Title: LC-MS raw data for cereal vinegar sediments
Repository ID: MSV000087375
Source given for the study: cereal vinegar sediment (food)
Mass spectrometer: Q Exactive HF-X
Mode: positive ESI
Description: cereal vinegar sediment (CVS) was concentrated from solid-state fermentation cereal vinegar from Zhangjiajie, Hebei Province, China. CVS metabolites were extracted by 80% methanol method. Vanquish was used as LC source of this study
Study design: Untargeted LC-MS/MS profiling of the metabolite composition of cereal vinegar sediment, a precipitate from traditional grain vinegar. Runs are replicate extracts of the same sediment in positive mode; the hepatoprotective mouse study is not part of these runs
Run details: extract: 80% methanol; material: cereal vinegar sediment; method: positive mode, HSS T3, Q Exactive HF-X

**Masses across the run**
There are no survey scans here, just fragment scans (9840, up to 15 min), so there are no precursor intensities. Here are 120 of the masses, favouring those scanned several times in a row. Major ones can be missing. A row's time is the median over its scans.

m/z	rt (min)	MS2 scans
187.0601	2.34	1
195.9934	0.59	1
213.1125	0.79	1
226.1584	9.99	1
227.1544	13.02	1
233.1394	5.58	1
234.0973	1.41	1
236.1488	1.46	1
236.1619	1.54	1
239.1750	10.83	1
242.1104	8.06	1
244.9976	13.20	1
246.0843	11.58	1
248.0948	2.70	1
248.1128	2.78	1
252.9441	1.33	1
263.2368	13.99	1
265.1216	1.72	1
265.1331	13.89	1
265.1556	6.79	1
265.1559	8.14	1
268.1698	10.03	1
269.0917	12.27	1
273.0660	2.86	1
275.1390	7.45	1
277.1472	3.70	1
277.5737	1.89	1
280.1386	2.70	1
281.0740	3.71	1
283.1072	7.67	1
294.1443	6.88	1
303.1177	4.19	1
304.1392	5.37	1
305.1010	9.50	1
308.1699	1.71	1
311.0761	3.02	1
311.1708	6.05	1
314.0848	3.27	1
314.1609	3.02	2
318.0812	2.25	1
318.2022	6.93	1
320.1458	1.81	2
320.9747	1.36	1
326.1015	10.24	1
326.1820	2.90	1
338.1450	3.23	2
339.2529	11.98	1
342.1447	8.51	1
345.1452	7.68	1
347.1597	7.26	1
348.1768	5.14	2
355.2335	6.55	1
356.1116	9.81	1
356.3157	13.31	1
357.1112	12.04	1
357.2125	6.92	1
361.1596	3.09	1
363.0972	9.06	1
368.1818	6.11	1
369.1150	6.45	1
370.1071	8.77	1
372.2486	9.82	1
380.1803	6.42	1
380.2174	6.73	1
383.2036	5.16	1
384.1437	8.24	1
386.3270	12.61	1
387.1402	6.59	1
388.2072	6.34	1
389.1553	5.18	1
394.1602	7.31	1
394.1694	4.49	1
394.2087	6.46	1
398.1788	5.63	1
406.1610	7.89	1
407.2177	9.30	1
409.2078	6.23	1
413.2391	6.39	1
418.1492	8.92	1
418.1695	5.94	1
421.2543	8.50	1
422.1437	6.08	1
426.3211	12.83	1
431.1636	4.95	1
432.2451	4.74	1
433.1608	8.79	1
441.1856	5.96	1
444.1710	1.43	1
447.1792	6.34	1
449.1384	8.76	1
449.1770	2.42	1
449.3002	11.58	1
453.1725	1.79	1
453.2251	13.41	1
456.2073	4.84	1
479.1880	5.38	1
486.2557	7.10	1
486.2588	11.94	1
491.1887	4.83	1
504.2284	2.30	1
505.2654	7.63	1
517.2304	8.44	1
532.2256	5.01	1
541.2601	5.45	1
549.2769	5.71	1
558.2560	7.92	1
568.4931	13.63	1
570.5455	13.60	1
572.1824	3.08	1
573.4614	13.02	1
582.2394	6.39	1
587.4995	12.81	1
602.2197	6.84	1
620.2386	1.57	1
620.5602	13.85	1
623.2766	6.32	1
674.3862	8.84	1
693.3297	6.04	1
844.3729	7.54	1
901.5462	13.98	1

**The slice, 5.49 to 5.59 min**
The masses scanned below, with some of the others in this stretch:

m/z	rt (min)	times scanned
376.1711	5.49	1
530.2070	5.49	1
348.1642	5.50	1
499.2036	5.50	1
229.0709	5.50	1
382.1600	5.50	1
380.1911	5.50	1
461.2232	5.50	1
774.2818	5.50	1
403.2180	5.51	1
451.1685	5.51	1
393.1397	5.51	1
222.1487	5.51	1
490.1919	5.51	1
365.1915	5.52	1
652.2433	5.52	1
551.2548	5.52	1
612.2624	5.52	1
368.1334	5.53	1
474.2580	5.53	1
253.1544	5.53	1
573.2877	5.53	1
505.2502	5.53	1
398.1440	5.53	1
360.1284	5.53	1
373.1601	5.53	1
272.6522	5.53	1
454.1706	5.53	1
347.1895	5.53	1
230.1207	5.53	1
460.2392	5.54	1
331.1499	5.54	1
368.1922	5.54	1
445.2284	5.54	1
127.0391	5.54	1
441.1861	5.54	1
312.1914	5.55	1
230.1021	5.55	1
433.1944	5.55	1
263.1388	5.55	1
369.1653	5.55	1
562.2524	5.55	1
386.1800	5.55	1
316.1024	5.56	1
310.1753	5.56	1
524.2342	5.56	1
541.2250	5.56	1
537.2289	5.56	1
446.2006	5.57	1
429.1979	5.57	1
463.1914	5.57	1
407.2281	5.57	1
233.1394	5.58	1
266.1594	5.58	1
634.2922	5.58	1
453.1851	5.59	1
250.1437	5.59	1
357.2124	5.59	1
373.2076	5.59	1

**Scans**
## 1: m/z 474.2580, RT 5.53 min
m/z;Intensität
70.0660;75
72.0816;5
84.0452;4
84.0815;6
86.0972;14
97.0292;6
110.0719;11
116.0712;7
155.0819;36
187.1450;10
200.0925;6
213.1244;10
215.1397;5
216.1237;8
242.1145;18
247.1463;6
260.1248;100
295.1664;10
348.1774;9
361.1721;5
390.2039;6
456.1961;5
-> Fragments with one fitting formula: 155.0819 C7H11N2O2+, 116.0712 C5H10NO2+, 110.0719 C5H8N3+, 97.0292 C5H5O2+, 86.0972 C5H12N+, 84.0815 C5H10N+, 72.0816 C4H10N+, 70.0660 C4H8N+. No formula scored well. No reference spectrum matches.

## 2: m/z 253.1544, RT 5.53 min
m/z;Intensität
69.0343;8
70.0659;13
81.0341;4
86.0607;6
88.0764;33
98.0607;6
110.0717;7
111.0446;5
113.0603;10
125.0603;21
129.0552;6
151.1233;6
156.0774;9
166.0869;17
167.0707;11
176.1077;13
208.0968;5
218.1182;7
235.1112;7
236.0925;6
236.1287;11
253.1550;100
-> The ion is C13H21N2O3+. A better scan would help confirm this.
Peak formulas, by exact mass:
- 253.1550 precursor
- 236.1287 C13H18NO3+ (loss of NH3)
- 218.1182 C13H16NO2+ (loss of H2O + NH3)
- 208.0968 C11H14NO3+ (loss of C2H7N)
- 176.1077 C11H14NO+ (loss of C2H7NO2)
- 167.0707 C9H11O3+ (loss of C4H10N2)
- 166.0869 C9H12NO2+ (loss of C4H9NO)
- 151.1233 C9H15N2+ (loss of C4H6O3)
- 129.0552 C6H9O3+ (loss of C7H12N2)
- 125.0603 C7H9O2+ (loss of C6H12N2O)
- 113.0603 C6H9O2+ (loss of C7H12N2O)
- 111.0446 C6H7O2+ (loss of C7H14N2O)
- 98.0607 C5H8NO+ (loss of C8H13NO2)
- 88.0764 C4H10NO+ (loss of C9H11NO2)
- 86.0607 C4H8NO+ (loss of C9H13NO2)
- 81.0341 C5H5O+ (loss of C8H16N2O2)
- 70.0659 C4H8N+ (loss of C9H13NO3)
- 69.0343 C4H5O+ (loss of C9H16N2O2)

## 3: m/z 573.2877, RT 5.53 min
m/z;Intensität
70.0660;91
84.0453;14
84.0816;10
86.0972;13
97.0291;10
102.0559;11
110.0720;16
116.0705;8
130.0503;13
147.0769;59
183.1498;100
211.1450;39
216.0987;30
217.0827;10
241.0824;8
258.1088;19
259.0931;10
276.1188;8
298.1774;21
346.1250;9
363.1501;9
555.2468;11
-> Ion C24H41N6O10+, likely [M+H]+ of C24H40N6O10; structure open. Class: Polypeptides.
Peak formulas, by exact mass:
- 298.1774 C14H24N3O4+
- 259.0931 C10H15N2O6+
- 258.1088 C10H16N3O5+
- 241.0824 C10H13N2O5+
- 217.0827 C8H13N2O5+
- 216.0987 C8H14N3O4+
- 211.1450 C11H19N2O2+
- 183.1498 C10H19N2O+
- 147.0769 C5H11N2O3+
- 130.0503 C5H8NO3+
- 116.0705 C5H10NO2+
- 110.0720 C5H8N3+
- 102.0559 C4H8NO2+
- 97.0291 C5H5O2+
- 86.0972 C5H12N+
- 84.0816 C5H10N+
- 84.0453 C4H6NO+
- 70.0660 C4H8N+

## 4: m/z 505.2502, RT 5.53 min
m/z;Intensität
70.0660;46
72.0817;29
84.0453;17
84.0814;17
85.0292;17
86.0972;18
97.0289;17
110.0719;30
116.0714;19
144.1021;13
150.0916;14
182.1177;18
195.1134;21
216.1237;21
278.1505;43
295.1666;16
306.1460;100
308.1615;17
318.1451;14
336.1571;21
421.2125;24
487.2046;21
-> Fragments with one fitting formula: 150.0916 C9H12NO+, 144.1021 C7H14NO2+, 116.0714 C5H10NO2+, 110.0719 C5H8N3+, 97.0289 C5H5O2+, 86.0972 C5H12N+, 85.0292 C4H5O2+, 84.0814 C5H10N+, 70.0660 C4H8N+. No formula scored well. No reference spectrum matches.

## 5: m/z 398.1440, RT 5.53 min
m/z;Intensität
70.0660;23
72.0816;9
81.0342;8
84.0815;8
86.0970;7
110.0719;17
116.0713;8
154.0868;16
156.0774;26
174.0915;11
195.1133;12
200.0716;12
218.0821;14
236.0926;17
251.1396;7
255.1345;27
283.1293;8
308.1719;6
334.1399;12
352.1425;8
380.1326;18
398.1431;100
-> Precursor loses C6H10O5 to 236.0926, C6H12O6 to 218.0821. Fragments with one fitting formula: 156.0774 C6H10N3O2+, 154.0868 C8H12NO2+, 116.0713 C5H10NO2+, 110.0719 C5H8N3+, 86.0970 C5H12N+, 84.0815 C5H10N+, 81.0342 C5H5O+, 72.0816 C4H10N+, 70.0660 C4H8N+. Candidate ion formulas, none certain: C12H25N5O8P+, score 0.17. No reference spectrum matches.

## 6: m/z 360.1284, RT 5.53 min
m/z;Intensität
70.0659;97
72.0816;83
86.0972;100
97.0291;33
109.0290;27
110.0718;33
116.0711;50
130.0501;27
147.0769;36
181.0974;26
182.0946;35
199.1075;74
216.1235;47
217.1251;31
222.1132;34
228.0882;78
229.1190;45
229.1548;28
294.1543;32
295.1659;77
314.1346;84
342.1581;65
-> Ion C15H22NO9+, likely [M+H]+ of C15H21NO9; structure open. A better scan would help confirm this.
Peak formulas, by exact mass:
- 228.0882 C10H14NO5+ (loss of C5H8O4)
- 222.1132 C12H16NO3+ (loss of C3H6O6)
- 216.1235 C10H18NO4+ (loss of C5H4O5)
- 182.0946 C10H14O3+•
- 130.0501 C5H8NO3+
- 116.0711 C5H10NO2+
- 109.0290 C6H5O2+
- 97.0291 C5H5O2+
- 86.0972 C5H12N+
- 72.0816 C4H10N+
- 70.0659 C4H8N+

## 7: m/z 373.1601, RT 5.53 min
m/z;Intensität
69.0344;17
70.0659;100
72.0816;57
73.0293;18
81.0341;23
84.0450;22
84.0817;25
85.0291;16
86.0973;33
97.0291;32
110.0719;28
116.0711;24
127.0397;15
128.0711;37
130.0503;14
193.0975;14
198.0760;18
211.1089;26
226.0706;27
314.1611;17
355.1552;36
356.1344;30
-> Precursor loses NH3 to 356.1344, C6H10O5 to 211.1089, C6H12O6 to 193.0975. Candidate ion formulas, none certain: C16H25N2O8+, score 0.90; C15H22N6NaO4+, score 0.09. If C16H25N2O8+: assigned ions: 356.1344 C16H22NO8+, 314.1611 C15H24NO6+, 211.1089 C10H15N2O3+, 193.0975 C10H13N2O2+, 130.0503 C5H8NO3+, 128.0711 C6H10NO2+, 127.0397 C6H7O3+, 116.0711 C5H10NO2+, 97.0291 C5H5O2+, 86.0973 C5H12N+, 85.0291 C4H5O2+, 84.0817 C5H10N+, 84.0450 C4H6NO+, 81.0341 C5H5O+, 73.0293 C3H5O2+, 72.0816 C4H10N+, 70.0659 C4H8N+, 69.0344 C4H5O+. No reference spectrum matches.

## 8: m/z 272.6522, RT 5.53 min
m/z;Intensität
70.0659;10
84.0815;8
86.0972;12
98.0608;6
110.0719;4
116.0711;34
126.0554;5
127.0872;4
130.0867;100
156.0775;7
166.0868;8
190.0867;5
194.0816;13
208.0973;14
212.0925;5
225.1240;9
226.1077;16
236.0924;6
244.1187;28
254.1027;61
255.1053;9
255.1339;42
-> Fragments with one fitting formula: 70.0659 C4H8N+. No formula scored well. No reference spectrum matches.

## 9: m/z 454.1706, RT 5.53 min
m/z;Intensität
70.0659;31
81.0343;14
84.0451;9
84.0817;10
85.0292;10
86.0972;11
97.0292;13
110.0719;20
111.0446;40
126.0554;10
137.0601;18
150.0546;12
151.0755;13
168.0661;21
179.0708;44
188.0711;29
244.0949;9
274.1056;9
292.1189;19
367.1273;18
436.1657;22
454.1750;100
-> Ion formula probably C21H28NO10+.
Peak formulas, by exact mass:
- 454.1750 precursor
- 367.1273 C17H21NO8+•
- 292.1189 C15H18NO5+ (loss of C6H10O5)
- 274.1056 C12H18O7+•
- 244.0949 C11H16O6+•
- 188.0711 C11H10NO2+
- 179.0708 C10H11O3+
- 168.0661 C8H10NO3+
- 151.0755 C9H11O2+
- 137.0601 C8H9O2+
- 126.0554 C6H8NO2+
- 111.0446 C6H7O2+
- 97.0292 C5H5O2+
- 86.0972 C5H12N+
- 85.0292 C4H5O2+
- 84.0817 C5H10N+
- 84.0451 C4H6NO+
- 81.0343 C5H5O+
- 70.0659 C4H8N+

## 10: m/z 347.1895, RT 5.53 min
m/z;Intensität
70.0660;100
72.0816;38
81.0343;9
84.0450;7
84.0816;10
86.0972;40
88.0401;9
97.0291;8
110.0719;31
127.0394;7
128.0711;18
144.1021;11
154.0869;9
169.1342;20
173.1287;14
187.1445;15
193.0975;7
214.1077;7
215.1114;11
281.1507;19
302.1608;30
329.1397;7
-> Fragments with one fitting formula: 169.1342 C9H17N2O+, 144.1021 C7H14NO2+, 128.0711 C6H10NO2+, 127.0394 C6H7O3+, 110.0719 C5H8N3+, 97.0291 C5H5O2+, 88.0401 C3H6NO2+, 86.0972 C5H12N+, 84.0816 C5H10N+, 84.0450 C4H6NO+, 81.0343 C5H5O+, 72.0816 C4H10N+, 70.0660 C4H8N+. No formula scored well. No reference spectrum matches.

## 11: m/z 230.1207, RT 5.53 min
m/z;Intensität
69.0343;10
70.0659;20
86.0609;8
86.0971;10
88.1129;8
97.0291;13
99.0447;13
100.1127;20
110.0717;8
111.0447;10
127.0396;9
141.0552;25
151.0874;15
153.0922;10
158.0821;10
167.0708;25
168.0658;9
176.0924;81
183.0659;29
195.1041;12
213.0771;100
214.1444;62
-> Fragments with one fitting formula: 153.0922 C9H13O2+, 111.0447 C6H7O2+, 100.1127 C6H14N+, 99.0447 C5H7O2+, 97.0291 C5H5O2+, 88.1129 C5H14N+, 86.0971 C5H12N+, 86.0609 C4H8NO+, 70.0659 C4H8N+, 69.0343 C4H5O+. No formula scored well. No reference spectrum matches.

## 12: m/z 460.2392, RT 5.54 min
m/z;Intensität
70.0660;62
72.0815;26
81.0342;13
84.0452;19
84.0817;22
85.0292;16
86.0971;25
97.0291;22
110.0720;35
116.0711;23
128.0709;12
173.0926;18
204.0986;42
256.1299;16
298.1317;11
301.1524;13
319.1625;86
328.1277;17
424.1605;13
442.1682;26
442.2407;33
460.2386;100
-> Fragments with one fitting formula: 173.0926 C7H13N2O3+, 128.0709 C6H10NO2+, 116.0711 C5H10NO2+, 110.0720 C5H8N3+, 97.0291 C5H5O2+, 86.0971 C5H12N+, 85.0292 C4H5O2+, 84.0817 C5H10N+, 84.0452 C4H6NO+, 81.0342 C5H5O+, 72.0815 C4H10N+, 70.0660 C4H8N+. No formula scored well. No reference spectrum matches.

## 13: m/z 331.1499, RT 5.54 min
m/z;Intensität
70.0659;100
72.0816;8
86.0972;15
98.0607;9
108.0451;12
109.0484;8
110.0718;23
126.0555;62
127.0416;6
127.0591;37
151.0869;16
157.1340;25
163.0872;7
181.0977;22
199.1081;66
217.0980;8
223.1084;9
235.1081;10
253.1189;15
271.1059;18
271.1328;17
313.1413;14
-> Ion C14H23N2O7+, likely [M+H]+ of C14H22N2O7; structure open.
Peak formulas, by exact mass:
- 313.1413 C14H21N2O6+ (loss of H2O)
- 271.1059 C12H17NO6+•
- 253.1189 C12H17N2O4+ (loss of C2H6O3)
- 235.1081 C12H15N2O3+
- 223.1084 C11H15N2O3+ (loss of C3H8O4)
- 217.0980 C12H13N2O2+
- 199.1081 C9H15N2O3+ (loss of C5H8O4)
- 181.0977 C9H13N2O2+ (loss of C5H10O5)
- 163.0872 C9H11N2O+ (loss of C5H12O6)
- 157.1340 C8H17N2O+ (loss of C6H6O6)
- 151.0869 C8H11N2O+ (loss of C6H12O6)
- 126.0555 C6H8NO2+
- 108.0451 C6H6NO+
- 98.0607 C5H8NO+
- 86.0972 C5H12N+
- 72.0816 C4H10N+
- 70.0659 C4H8N+

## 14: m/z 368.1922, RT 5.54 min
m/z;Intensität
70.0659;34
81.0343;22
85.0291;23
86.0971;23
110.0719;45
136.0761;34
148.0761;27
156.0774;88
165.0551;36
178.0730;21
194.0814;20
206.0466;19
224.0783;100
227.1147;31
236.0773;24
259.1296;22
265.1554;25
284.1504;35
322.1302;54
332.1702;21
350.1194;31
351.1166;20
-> Fragments with one fitting formula: 156.0774 C6H10N3O2+, 136.0761 C8H10NO+, 110.0719 C5H8N3+, 86.0971 C5H12N+, 85.0291 C4H5O2+, 81.0343 C5H5O+, 70.0659 C4H8N+. No formula scored well. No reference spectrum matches.

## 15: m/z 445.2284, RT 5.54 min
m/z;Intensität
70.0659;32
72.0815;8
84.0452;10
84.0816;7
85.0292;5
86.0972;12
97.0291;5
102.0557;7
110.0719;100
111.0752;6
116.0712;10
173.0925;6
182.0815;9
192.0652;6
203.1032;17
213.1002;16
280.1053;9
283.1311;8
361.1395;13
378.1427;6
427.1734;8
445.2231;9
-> Ion C19H33N4O8+, likely [M+H]+ of C19H32N4O8; structure open. A better scan would help confirm this.
Peak formulas, by exact mass:
- 283.1311 C13H19N2O5+ (loss of C6H14N2O3)
- 213.1002 C10H15NO4+•
- 203.1032 C8H15N2O4+
- 182.0815 C9H12NO3+
- 173.0925 C7H13N2O3+
- 116.0712 C5H10NO2+
- 110.0719 C5H8N3+
- 102.0557 C4H8NO2+
- 97.0291 C5H5O2+
- 86.0972 C5H12N+
- 85.0292 C4H5O2+
- 84.0816 C5H10N+
- 84.0452 C4H6NO+
- 72.0815 C4H10N+
- 70.0659 C4H8N+

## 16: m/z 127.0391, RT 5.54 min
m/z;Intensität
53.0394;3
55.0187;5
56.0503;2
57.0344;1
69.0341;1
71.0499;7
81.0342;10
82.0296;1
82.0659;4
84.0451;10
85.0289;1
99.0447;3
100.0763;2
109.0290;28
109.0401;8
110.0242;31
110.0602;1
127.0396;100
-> The ion is C6H7O3+.
Peak formulas, by exact mass:
- 127.0396 precursor
- 109.0290 C6H5O2+ (loss of H2O)
- 99.0447 C5H7O2+ (loss of CO)
- 81.0342 C5H5O+ (loss of CH2O2)
- 71.0499 C4H7O+ (loss of C2O2)
- 57.0344 C3H5O+ (loss of C3H2O2)
- 55.0187 C3H3O+ (loss of C3H4O2)
- 53.0394 C4H5+ (loss of C2H2O3)

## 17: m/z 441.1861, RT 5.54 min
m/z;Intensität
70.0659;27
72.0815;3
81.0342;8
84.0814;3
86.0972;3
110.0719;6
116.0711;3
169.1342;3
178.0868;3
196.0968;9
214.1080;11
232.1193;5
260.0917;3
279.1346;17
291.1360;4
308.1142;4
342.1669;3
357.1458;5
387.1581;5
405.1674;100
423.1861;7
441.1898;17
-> Ion formula probably C20H29N2O9+. Another ion of the same compound would help confirm this.
Peak formulas, by exact mass:
- 441.1898 precursor
- 405.1674 C20H25N2O7+ (loss of 2 H2O)
- 387.1581 C20H23N2O6+ (loss of 3 H2O)
- 357.1458 C19H21N2O5+
- 279.1346 C14H19N2O4+ (loss of C6H10O5)
- 232.1193 C10H18NO5+
- 214.1080 C10H16NO4+
- 196.0968 C10H14NO3+
- 81.0342 C5H5O+
- 70.0659 C4H8N+

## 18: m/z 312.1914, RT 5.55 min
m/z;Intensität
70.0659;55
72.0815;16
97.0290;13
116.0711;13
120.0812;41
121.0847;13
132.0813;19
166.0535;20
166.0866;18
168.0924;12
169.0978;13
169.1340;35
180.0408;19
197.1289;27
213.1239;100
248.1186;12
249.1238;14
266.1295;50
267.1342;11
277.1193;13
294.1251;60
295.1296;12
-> [M+H]+ of C15H25N3O4; probably Val-pro-pro, CC(C)C(N)C(=O)N1CCCC1C(=O)N1CCCC1C(=O)O or a near isomer.
Peak formulas, by exact mass:
- 249.1238 C13H17N2O3+
- 213.1239 C10H17N2O3+ (loss of C5H9NO)
- 197.1289 C10H17N2O2+ (loss of C5H9NO2)
- 169.1340 C9H17N2O+ (loss of C6H9NO3)
- 169.0978 C8H13N2O2+ (loss of C7H13NO2)
- 166.0866 C9H12NO2+ (loss of C6H14N2O2)
- 166.0535 C11H6N2+•
- 132.0813 C9H10N+ (loss of C6H16N2O4)
- 120.0812 C8H10N+ (loss of C7H16N2O4)
- 116.0711 C5H10NO2+ (loss of C10H16N2O2)
- 97.0290 C5H5O2+
- 72.0815 C4H10N+
- 70.0659 C4H8N+
Ranked candidates for C15H25N3O4 [M+H]+:
- Val-pro-pro, CC(C)C(N)C(=O)N1CCCC1C(=O)N1CCCC1C(=O)O (16%)
- not listed (84%)

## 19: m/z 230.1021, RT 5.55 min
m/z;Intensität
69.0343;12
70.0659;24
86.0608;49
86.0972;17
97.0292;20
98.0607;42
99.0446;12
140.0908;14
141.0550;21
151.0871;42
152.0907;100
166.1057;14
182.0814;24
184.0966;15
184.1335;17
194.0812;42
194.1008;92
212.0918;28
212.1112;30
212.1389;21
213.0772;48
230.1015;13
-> The ion is C10H16NO5+. A better scan would help confirm this.

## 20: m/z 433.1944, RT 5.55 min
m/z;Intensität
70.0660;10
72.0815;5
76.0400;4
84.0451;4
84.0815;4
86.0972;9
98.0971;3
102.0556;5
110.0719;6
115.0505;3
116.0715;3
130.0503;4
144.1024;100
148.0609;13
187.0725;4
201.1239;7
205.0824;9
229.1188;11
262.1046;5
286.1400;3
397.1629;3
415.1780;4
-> Fragments with one fitting formula: 148.0609 C5H10NO4+, 144.1024 C7H14NO2+, 110.0719 C5H8N3+, 86.0972 C5H12N+, 72.0815 C4H10N+, 70.0660 C4H8N+. No formula scored well. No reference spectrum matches.

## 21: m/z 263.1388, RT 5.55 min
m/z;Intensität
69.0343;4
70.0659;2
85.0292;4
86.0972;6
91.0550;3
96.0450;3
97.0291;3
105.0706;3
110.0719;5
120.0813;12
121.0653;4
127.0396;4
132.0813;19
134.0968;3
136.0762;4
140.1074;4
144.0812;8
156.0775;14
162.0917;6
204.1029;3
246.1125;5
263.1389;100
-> Ion C14H19N2O3+, likely [M+H]+ of C14H18N2O3; structure open.
Peak formulas, by exact mass:
- 263.1389 precursor
- 204.1029 C12H14NO2+ (loss of C2H5NO)
- 162.0917 C10H12NO+ (loss of C4H7NO2)
- 144.0812 C10H10N+ (loss of C4H9NO3)
- 140.1074 C8H14NO+ (loss of C6H5NO2)
- 136.0762 C8H10NO+ (loss of C6H9NO2)
- 134.0968 C9H12N+ (loss of C5H7NO3)
- 132.0813 C9H10N+ (loss of C5H9NO3)
- 127.0396 C6H7O3+ (loss of C8H12N2)
- 121.0653 C8H9O+ (loss of C6H10N2O2)
- 120.0813 C8H10N+ (loss of C6H9NO3)
- 105.0706 C8H9+ (loss of C6H10N2O3)
- 97.0291 C5H5O2+ (loss of C9H14N2O)
- 96.0450 C5H6NO+ (loss of C9H13NO2)
- 91.0550 C7H7+ (loss of C7H12N2O3)
- 86.0972 C5H12N+ (loss of C9H7NO3)
- 85.0292 C4H5O2+ (loss of C10H14N2O)
- 70.0659 C4H8N+ (loss of C10H11NO3)
- 69.0343 C4H5O+ (loss of C10H14N2O2)

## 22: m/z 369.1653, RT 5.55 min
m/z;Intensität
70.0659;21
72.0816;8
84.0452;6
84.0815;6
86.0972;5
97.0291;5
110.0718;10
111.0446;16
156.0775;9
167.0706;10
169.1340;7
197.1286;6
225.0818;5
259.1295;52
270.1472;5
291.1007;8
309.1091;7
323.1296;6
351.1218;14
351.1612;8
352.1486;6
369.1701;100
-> Fragments with one fitting formula: 169.1340 C9H17N2O+, 156.0775 C6H10N3O2+, 111.0446 C6H7O2+, 110.0718 C5H8N3+, 97.0291 C5H5O2+, 86.0972 C5H12N+, 84.0815 C5H10N+, 84.0452 C4H6NO+, 72.0816 C4H10N+, 70.0659 C4H8N+. No formula scored well. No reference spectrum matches.

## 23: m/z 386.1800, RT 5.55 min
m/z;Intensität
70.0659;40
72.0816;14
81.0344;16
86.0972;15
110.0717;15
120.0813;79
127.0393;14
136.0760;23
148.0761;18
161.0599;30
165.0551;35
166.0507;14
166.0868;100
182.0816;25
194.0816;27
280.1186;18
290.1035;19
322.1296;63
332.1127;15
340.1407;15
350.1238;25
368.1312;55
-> Precursor loses C2H6O to 340.1407. Fragments with one fitting formula: 136.0760 C8H10NO+, 127.0393 C6H7O3+, 120.0813 C8H10N+, 110.0717 C5H8N3+, 86.0972 C5H12N+, 81.0344 C5H5O+, 72.0816 C4H10N+, 70.0659 C4H8N+. Candidate ion formulas, none certain: C18H28NO8+, score 0.48. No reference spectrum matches.

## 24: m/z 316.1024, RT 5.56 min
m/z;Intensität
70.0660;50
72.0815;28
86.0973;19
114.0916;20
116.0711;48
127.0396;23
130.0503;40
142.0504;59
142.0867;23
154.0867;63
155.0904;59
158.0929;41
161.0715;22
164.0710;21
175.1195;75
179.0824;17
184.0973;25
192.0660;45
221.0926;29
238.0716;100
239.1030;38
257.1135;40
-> Ion formula probably C13H18NO8+.
Peak formulas, by exact mass:
- 238.0716 C11H12NO5+ (loss of C2H6O3)
- 192.0660 C10H10NO3+ (loss of C3H8O5)
- 184.0973 C9H14NO3+ (loss of C4H4O5)
- 164.0710 C9H10NO2+ (loss of C4H8O6)
- 154.0867 C8H12NO2+ (loss of C5H6O6)
- 142.0867 C7H12NO2+ (loss of C6H6O6)
- 142.0504 C6H8NO3+ (loss of C7H10O5)
- 130.0503 C5H8NO3+ (loss of C8H10O5)
- 127.0396 C6H7O3+ (loss of C7H11NO5)
- 116.0711 C5H10NO2+
- 114.0916 C6H12NO+
- 86.0973 C5H12N+
- 72.0815 C4H10N+
- 70.0660 C4H8N+

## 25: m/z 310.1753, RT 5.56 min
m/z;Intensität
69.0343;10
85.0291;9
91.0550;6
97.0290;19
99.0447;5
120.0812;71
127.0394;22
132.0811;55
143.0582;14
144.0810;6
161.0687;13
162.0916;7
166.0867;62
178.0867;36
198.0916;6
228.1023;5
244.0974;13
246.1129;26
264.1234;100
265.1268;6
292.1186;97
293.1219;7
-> Tentatively Pro-Pro-Pro, O=C(O)C1CCCN1C(=O)C1CCCN1C(=O)C1CCCN1 or a related isomer (C15H23N3O4, [M+H]+).
Peak formulas, by exact mass:
- 264.1234 C14H18NO4+ (loss of CH6N2)
- 246.1129 C14H16NO3+
- 228.1023 C14H14NO2+
- 198.0916 C13H12NO+
- 178.0867 C10H12NO2+ (loss of C5H12N2O2)
- 166.0867 C9H12NO2+ (loss of C6H12N2O2)
- 162.0916 C10H12NO+ (loss of C5H12N2O3)
- 144.0810 C10H10N+ (loss of C5H14N2O4)
- 132.0811 C9H10N+ (loss of C6H14N2O4)
- 127.0394 C6H7O3+ (loss of C9H17N3O)
- 120.0812 C8H10N+ (loss of C7H14N2O4)
- 99.0447 C5H7O2+
- 97.0290 C5H5O2+
- 91.0550 C7H7+
- 85.0291 C4H5O2+
- 69.0343 C4H5O+

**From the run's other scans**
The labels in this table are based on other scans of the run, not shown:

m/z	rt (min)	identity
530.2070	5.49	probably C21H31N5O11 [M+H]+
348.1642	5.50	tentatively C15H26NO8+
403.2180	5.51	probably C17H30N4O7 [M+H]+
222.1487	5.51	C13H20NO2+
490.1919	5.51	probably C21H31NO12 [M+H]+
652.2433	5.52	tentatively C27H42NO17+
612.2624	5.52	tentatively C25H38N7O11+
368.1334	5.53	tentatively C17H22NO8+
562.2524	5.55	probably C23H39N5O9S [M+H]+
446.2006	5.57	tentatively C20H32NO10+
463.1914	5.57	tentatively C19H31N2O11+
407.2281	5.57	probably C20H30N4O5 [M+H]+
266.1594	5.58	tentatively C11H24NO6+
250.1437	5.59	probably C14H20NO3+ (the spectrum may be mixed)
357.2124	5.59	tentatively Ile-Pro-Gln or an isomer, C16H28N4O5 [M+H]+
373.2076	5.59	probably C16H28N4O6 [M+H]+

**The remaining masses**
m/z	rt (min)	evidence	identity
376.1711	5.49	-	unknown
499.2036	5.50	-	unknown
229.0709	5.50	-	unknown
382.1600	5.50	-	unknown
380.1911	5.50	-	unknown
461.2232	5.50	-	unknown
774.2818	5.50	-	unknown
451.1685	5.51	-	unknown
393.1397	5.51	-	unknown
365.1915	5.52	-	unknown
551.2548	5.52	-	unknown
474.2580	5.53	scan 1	unknown
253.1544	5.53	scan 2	probably C13H21N2O3+
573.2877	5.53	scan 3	probably C24H40N6O10 [M+H]+
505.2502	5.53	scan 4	unknown
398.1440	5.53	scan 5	unknown
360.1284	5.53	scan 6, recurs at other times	probably C15H21NO9 [M+H]+ (perhaps background, or a peak's tail)
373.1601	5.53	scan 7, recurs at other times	unknown (perhaps background, or a peak's tail)
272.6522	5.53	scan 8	unknown
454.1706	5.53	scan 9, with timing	probably [M+H-2H2O]+ of the molecule that gives 490.1919 (C21H31NO12)
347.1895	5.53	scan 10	unknown
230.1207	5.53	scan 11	unknown
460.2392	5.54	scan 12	unknown
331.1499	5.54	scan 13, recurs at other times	probably C14H22N2O7 [M+H]+ (perhaps background, or a peak's tail)
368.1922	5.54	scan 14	unknown
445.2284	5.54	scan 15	probably C19H32N4O8 [M+H]+
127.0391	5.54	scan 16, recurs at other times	C6H7O3+ (perhaps background, or a peak's tail)
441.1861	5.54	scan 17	tentatively C20H29N2O9+
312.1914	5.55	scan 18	likely Val-pro-pro or an isomer, C15H25N3O4 [M+H]+
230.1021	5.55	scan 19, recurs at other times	probably C10H16NO5+ (perhaps background, or a peak's tail)
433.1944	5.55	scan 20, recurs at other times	unknown (perhaps background, or a peak's tail)
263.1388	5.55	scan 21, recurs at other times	probably C14H18N2O3 [M+H]+ (perhaps background, or a peak's tail)
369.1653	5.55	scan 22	unknown
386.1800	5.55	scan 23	unknown
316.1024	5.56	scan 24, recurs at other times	tentatively C13H18NO8+ (perhaps background, or a peak's tail)
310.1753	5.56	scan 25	tentatively Pro-Pro-Pro or an isomer, C15H23N3O4 [M+H]+
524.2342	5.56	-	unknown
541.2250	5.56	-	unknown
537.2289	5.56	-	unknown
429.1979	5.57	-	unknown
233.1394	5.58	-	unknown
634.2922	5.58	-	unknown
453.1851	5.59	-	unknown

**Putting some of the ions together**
- At 5.51 min, 2 masses probably come from one molecule, C21H31NO12: 490.1919 [M+H]+ and 454.1706 [M+H-2H2O]+.